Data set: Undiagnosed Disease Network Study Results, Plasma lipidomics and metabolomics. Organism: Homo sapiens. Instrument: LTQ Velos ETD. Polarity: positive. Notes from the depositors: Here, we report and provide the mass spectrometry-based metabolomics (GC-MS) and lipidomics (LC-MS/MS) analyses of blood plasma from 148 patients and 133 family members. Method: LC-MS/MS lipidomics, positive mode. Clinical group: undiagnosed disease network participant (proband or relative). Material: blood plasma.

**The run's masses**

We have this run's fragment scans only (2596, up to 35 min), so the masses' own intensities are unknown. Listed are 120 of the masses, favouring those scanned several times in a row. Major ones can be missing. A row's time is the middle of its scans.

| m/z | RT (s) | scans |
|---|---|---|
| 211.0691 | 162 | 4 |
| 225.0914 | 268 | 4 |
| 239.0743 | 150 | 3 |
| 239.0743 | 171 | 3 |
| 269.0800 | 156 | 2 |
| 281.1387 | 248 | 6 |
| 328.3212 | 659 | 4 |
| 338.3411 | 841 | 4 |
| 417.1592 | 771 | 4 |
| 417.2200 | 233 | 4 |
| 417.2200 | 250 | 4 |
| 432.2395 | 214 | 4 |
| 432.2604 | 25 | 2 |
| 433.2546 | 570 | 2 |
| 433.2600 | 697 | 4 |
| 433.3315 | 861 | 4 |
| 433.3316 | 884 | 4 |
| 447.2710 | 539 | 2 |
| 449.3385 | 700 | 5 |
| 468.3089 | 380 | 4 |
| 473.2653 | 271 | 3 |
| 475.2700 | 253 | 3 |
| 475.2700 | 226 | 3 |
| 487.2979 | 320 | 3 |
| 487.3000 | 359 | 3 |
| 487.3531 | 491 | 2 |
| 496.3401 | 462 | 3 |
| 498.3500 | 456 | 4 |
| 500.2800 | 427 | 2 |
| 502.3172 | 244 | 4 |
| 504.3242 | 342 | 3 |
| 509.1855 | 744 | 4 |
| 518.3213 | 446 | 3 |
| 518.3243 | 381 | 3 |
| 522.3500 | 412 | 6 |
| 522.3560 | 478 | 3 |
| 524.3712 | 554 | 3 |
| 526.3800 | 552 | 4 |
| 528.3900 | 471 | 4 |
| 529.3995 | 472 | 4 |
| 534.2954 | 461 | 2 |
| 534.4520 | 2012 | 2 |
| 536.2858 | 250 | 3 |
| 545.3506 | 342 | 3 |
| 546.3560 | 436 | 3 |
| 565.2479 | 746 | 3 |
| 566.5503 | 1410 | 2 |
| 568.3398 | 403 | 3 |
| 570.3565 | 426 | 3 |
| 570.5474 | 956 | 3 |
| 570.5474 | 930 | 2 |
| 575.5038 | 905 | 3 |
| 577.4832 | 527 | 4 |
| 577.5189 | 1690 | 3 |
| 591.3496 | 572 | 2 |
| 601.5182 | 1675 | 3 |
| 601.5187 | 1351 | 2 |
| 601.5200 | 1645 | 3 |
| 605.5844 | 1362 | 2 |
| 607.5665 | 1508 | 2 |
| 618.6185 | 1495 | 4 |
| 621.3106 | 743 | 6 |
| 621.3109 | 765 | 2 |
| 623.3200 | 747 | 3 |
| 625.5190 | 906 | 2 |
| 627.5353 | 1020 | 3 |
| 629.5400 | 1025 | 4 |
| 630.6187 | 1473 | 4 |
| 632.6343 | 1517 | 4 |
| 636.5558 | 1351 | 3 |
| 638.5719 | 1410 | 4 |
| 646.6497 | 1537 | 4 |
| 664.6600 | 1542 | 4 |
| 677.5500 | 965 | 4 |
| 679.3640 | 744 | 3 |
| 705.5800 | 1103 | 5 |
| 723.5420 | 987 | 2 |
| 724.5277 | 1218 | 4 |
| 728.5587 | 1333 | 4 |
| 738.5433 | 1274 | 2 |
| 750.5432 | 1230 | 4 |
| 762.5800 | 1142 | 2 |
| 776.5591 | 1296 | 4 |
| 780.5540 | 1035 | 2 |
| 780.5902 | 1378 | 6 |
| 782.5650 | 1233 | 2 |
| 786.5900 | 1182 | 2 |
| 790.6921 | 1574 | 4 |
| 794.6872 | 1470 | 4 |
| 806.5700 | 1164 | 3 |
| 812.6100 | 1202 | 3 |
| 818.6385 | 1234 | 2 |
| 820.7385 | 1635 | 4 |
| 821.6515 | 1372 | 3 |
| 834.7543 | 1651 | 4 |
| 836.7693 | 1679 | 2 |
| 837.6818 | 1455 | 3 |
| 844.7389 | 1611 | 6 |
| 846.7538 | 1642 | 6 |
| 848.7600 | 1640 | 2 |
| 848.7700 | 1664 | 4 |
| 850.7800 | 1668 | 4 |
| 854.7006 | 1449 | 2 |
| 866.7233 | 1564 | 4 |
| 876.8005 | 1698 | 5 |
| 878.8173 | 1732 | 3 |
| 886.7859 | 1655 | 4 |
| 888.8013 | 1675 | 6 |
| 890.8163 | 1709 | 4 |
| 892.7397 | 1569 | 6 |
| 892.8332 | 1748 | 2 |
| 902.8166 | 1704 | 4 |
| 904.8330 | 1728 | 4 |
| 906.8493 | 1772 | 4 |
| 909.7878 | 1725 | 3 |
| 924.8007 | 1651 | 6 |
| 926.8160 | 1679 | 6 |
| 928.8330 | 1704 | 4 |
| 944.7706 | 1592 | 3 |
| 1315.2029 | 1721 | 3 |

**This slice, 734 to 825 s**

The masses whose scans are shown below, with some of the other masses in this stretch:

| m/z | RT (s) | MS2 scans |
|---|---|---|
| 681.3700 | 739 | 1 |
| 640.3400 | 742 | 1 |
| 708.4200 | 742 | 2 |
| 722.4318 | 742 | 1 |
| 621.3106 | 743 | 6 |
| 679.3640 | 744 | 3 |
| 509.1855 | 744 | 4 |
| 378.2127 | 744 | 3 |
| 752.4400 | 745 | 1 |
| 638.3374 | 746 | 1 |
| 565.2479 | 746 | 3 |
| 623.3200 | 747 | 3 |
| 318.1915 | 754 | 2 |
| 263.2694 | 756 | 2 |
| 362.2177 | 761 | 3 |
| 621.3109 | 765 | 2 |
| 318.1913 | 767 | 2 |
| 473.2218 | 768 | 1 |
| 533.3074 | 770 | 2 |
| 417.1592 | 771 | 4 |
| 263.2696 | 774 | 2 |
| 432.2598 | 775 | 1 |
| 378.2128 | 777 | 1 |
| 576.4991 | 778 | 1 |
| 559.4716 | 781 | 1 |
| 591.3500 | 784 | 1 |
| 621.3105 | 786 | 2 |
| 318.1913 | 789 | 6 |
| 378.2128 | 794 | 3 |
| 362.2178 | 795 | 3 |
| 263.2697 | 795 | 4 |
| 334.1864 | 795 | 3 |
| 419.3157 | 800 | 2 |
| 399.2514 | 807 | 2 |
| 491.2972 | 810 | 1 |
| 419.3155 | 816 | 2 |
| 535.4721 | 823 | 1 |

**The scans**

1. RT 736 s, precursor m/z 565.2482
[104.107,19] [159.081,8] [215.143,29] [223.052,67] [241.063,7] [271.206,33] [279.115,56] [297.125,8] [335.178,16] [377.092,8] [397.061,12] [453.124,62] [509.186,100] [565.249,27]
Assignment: Fragment formulas: 509.186 C25H35O7P2+, 453.124 C21H27O7P2+, 279.115 C15H20O3P+, 223.052 C11H12O3P+. Tentative composition C29H43O7P2+. Confidence 0.58.

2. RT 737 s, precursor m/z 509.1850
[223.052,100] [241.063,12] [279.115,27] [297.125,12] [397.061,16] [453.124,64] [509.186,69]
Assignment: Reads as metal adduct ion. Confidence 0.66.

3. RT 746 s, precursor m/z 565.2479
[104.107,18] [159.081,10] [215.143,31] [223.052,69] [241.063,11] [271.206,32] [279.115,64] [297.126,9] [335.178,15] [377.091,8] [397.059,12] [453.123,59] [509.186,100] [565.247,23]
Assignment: Assigned product ions: 509.186 C25H35O7P2+, 453.123 C21H27O7P2+, 279.115 C15H20O3P+, 223.052 C11H12O3P+. Tentative composition C29H43O7P2+. Confidence 0.58.

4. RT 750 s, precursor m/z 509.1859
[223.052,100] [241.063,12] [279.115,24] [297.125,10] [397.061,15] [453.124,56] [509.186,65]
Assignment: Reads as metal adduct ion. Confidence 0.66.

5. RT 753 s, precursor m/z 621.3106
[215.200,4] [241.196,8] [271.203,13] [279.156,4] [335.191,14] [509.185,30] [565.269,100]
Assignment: The ion is C33H51O7P2+. A better scan would help confirm this.

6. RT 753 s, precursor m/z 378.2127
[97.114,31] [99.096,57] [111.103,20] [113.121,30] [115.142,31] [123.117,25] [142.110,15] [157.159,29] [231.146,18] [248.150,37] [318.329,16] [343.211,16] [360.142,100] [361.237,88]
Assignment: Tentative composition C17H32NO8+. A better scan would help confirm this.

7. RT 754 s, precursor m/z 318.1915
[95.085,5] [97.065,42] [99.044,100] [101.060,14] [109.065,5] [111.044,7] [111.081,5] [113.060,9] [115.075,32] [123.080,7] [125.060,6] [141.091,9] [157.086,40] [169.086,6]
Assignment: Likely formula C15H24O6 ([M+NH4]+, ion C15H28NO6+). Confidence 0.87.
Candidates for C15H24O6 [M+NH4]+, with the chance of each:
  CC=COC1C(C2COC(C)(C)O2)OC2OC(C)(C)OC21: 11%
  other: 89%

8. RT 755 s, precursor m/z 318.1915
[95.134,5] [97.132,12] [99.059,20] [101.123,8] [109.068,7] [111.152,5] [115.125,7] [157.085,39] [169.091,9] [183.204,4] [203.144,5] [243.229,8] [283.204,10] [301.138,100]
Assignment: The ion is C15H28NO6+. A better scan would help confirm this. Some main peaks are unassigned, so the spectrum may be mixed.

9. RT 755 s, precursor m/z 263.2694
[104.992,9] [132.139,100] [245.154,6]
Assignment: Tentative composition C14H35N2O2+. Confidence 0.74.

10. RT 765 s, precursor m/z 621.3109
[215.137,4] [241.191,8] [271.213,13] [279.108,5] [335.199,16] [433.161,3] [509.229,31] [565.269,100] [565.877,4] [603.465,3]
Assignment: The ion is C33H51O7P2+. A better scan would help confirm this. Some main peaks are unassigned, so the spectrum may be mixed.

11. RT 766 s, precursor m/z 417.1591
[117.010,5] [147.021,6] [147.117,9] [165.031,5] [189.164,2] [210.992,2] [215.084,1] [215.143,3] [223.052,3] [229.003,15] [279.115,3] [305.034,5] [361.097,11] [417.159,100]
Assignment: Assigned ions: 361.097 C15H23O6P2+, 305.034 C11H15O6P2+, 279.115 C15H20O3P+, 229.003 C5H11O6P2+, 147.117 C11H15+, 147.021 C5H8O3P+. Likely formula C19H30O6P2 ([M+H]+, ion C19H31O6P2+). Confidence 0.81.
Candidates for C19H30O6P2 [M+H]+, with the chance of each:
  CC(C)(C)c1ccc(OP2OCC3(COP(O)OC3)CO2)c(C(C)(C)C)c1: 55%
  other: 45%

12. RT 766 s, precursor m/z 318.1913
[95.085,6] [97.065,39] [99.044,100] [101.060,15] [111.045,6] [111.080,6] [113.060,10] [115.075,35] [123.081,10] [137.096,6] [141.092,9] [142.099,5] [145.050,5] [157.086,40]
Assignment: Fragments: 157.086 C8H13O3+, 115.075 C6H11O2+, 99.044 C5H7O2+, 97.065 C6H9O+. Likely formula C15H24O6 ([M+NH4]+, ion C15H28NO6+). Confidence 0.87.
Candidates for C15H24O6 [M+NH4]+, with the chance of each:
  CC=COC1C(C2COC(C)(C)O2)OC2OC(C)(C)OC21: 11%
  other: 89%

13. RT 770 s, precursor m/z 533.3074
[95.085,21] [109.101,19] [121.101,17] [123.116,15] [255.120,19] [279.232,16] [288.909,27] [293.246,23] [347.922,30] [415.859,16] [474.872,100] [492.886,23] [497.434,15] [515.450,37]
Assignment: Small ions: 121.101 C9H13+, 109.101 C8H13+, 95.085 C7H11+.

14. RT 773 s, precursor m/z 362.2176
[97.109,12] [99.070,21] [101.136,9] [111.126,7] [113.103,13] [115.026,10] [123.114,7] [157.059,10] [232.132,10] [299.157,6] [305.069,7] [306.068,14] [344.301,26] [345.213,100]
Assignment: The ion is C17H32NO7+. A better scan would help confirm this.

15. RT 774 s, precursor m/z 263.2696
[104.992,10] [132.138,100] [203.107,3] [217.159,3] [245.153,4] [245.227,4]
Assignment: Tentative composition C14H35N2O2+. Confidence 0.74.

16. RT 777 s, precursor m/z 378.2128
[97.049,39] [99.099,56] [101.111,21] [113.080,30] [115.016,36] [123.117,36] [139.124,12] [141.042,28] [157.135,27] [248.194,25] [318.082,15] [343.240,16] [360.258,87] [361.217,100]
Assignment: The ion is C17H32NO8+. A better scan would help confirm this.

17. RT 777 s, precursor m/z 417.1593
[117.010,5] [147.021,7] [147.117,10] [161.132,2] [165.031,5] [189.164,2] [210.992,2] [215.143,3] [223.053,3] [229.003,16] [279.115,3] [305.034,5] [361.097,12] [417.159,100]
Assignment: Assigned product ions: 361.097 C15H23O6P2+, 229.003 C5H11O6P2+, 147.117 C11H15+. Likely formula C19H30O6P2 ([M+H]+, ion C19H31O6P2+). Confidence 0.81.
Candidates for C19H30O6P2 [M+H]+, with the chance of each:
  CC(C)(C)c1ccc(OP2OCC3(COP(O)OC3)CO2)c(C(C)(C)C)c1: 55%
  other: 45%

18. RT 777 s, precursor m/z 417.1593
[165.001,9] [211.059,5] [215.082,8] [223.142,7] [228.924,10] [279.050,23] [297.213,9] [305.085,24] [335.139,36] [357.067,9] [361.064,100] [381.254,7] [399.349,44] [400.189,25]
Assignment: Tentative composition C19H31O6P2+. A better scan would help confirm this.

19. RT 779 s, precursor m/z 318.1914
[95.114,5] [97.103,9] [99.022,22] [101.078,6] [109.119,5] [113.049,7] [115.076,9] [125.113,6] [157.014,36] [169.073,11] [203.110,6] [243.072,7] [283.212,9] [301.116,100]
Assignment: The ion is C15H28NO6+. A better scan would help confirm this.

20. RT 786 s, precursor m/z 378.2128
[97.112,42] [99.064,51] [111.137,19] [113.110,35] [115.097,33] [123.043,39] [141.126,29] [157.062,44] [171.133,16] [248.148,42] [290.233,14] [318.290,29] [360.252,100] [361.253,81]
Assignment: Tentative composition C17H32NO8+. A better scan would help confirm this.

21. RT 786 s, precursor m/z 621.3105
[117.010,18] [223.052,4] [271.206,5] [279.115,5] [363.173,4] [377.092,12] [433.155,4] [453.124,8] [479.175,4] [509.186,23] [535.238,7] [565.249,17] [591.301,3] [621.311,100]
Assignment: Fragments: 565.249 C29H43O7P2+, 509.186 C25H35O7P2+, 453.124 C21H27O7P2+, 377.092 C15H23O7P2+. [M+H]+ of C33H50O7P2; best candidate, uncertain: CC(C)(C)c1ccc(OP2OCC3(CO2)COP(=O)(Oc2ccc(C(C)(C)C)cc2C(C)(C)C)OC3)c(C(C)(C)C)c1. Confidence 0.55.
Candidates for C33H50O7P2 [M+H]+, with the chance of each:
  CC(C)(C)c1ccc(OP2OCC3(CO2)COP(=O)(Oc2ccc(C(C)(C)C)cc2C(C)(C)C)OC3)c(C(C)(C)C)c1: 55%
  other: 45%

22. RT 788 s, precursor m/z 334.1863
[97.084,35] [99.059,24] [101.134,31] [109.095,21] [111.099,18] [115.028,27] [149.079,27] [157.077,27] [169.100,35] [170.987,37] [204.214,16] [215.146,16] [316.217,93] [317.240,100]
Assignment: The ion is C15H28NO7+. A better scan would help confirm this.

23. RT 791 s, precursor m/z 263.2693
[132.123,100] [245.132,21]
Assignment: Tentative composition C14H35N2O2+. A better scan would help confirm this. Some main peaks are unassigned, so the spectrum may be mixed.

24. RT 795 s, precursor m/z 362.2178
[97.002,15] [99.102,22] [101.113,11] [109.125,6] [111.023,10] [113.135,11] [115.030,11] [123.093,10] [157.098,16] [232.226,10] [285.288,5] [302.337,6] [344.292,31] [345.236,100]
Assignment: The ion is C17H32NO7+. A better scan would help confirm this.

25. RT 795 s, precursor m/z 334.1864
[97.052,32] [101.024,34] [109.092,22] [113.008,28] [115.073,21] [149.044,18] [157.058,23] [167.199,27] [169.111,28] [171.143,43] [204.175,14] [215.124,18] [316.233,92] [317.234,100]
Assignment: The ion is C15H28NO7+. A better scan would help confirm this.

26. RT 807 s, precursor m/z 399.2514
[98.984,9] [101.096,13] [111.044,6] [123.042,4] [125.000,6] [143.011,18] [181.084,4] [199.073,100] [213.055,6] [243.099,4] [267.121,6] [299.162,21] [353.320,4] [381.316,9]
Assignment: Peaks explained: 299.162 C12H28O6P+, 199.073 C6H16O5P+, 143.011 C2H8O5P+, 101.096 C6H13O+. Level 3: C18H39O7P | [M+H]+ | Tri(butoxyethyl)phosphate or isomer | CCCCOCCOP(=O)(OCCOCCCC)OCCOCCCC. Belongs to Organic acids and derivatives / Organic phosphoric acids and derivatives.

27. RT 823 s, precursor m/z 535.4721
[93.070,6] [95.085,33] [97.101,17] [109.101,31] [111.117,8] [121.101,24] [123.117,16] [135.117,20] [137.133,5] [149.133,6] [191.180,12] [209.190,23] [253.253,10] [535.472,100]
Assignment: Fragment formulas: 209.190 C14H25O+, 121.101 C9H13+, 109.101 C8H13+, 95.085 C7H11+. The ion is C34H63O4+. Confidence 0.95. Class: Glycerolipids.

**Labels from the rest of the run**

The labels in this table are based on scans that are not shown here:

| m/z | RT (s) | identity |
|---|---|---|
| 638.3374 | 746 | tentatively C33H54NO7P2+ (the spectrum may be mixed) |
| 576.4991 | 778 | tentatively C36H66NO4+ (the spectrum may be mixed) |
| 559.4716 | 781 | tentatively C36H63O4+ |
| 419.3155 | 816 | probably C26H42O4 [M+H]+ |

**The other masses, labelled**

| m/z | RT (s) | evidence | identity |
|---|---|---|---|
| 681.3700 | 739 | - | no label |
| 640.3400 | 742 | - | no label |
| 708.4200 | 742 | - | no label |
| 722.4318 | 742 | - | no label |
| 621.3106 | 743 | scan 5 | probably C33H51O7P2+ |
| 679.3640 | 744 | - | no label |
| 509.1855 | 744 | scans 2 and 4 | probably a metal adduct ion |
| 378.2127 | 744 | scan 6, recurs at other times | tentatively C17H32NO8+ (perhaps background, or a peak's tail) |
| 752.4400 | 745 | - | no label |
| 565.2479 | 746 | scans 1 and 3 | tentatively C29H43O7P2+ |
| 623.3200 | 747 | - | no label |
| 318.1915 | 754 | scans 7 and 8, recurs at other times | probably C15H24O6 [M+NH4]+ (perhaps background, or a peak's tail) |
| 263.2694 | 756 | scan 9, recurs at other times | tentatively C14H35N2O2+ (perhaps background, or a peak's tail) |
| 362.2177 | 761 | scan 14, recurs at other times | probably C17H32NO7+ (perhaps background, or a peak's tail) |
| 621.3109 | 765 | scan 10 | probably C33H51O7P2+ (the spectrum may be mixed) |
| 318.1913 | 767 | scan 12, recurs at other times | probably C15H24O6 [M+NH4]+ (perhaps background, or a peak's tail) |
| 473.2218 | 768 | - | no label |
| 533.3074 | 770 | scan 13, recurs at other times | no label (perhaps background, or a peak's tail) |
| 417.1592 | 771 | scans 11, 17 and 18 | probably C19H30O6P2 [M+H]+ |
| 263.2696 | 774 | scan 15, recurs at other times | tentatively C14H35N2O2+ (perhaps background, or a peak's tail) |
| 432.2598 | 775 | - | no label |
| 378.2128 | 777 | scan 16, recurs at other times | probably C17H32NO8+ (perhaps background, or a peak's tail) |
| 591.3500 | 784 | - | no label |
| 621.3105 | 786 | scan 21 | tentatively CC(C)(C)c1ccc(OP2OCC3(CO2)COP(=O)(Oc2ccc(C(C)(C)C)cc2C(C)(C)C)OC3)c(C(C)(C)C)c1, C33H50O7P2 [M+H]+, usually a lab contaminant |
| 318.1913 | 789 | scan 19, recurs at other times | probably C15H28NO6+ (perhaps background, or a peak's tail) |
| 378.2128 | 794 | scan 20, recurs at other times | tentatively C17H32NO8+ (perhaps background, or a peak's tail) |
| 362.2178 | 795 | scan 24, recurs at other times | probably C17H32NO7+ (perhaps background, or a peak's tail) |
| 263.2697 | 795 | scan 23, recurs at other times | tentatively C14H35N2O2+ (the spectrum may be mixed) (perhaps background, or a peak's tail) |
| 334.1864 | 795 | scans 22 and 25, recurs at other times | probably C15H28NO7+ (perhaps background, or a peak's tail) |
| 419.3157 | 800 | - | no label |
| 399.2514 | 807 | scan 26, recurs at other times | tentatively Tri(butoxyethyl)phosphate or an isomer, C18H39O7P [M+H]+, usually a lab contaminant (perhaps background, or a peak's tail) |
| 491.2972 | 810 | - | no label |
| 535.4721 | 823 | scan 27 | C34H63O4+ |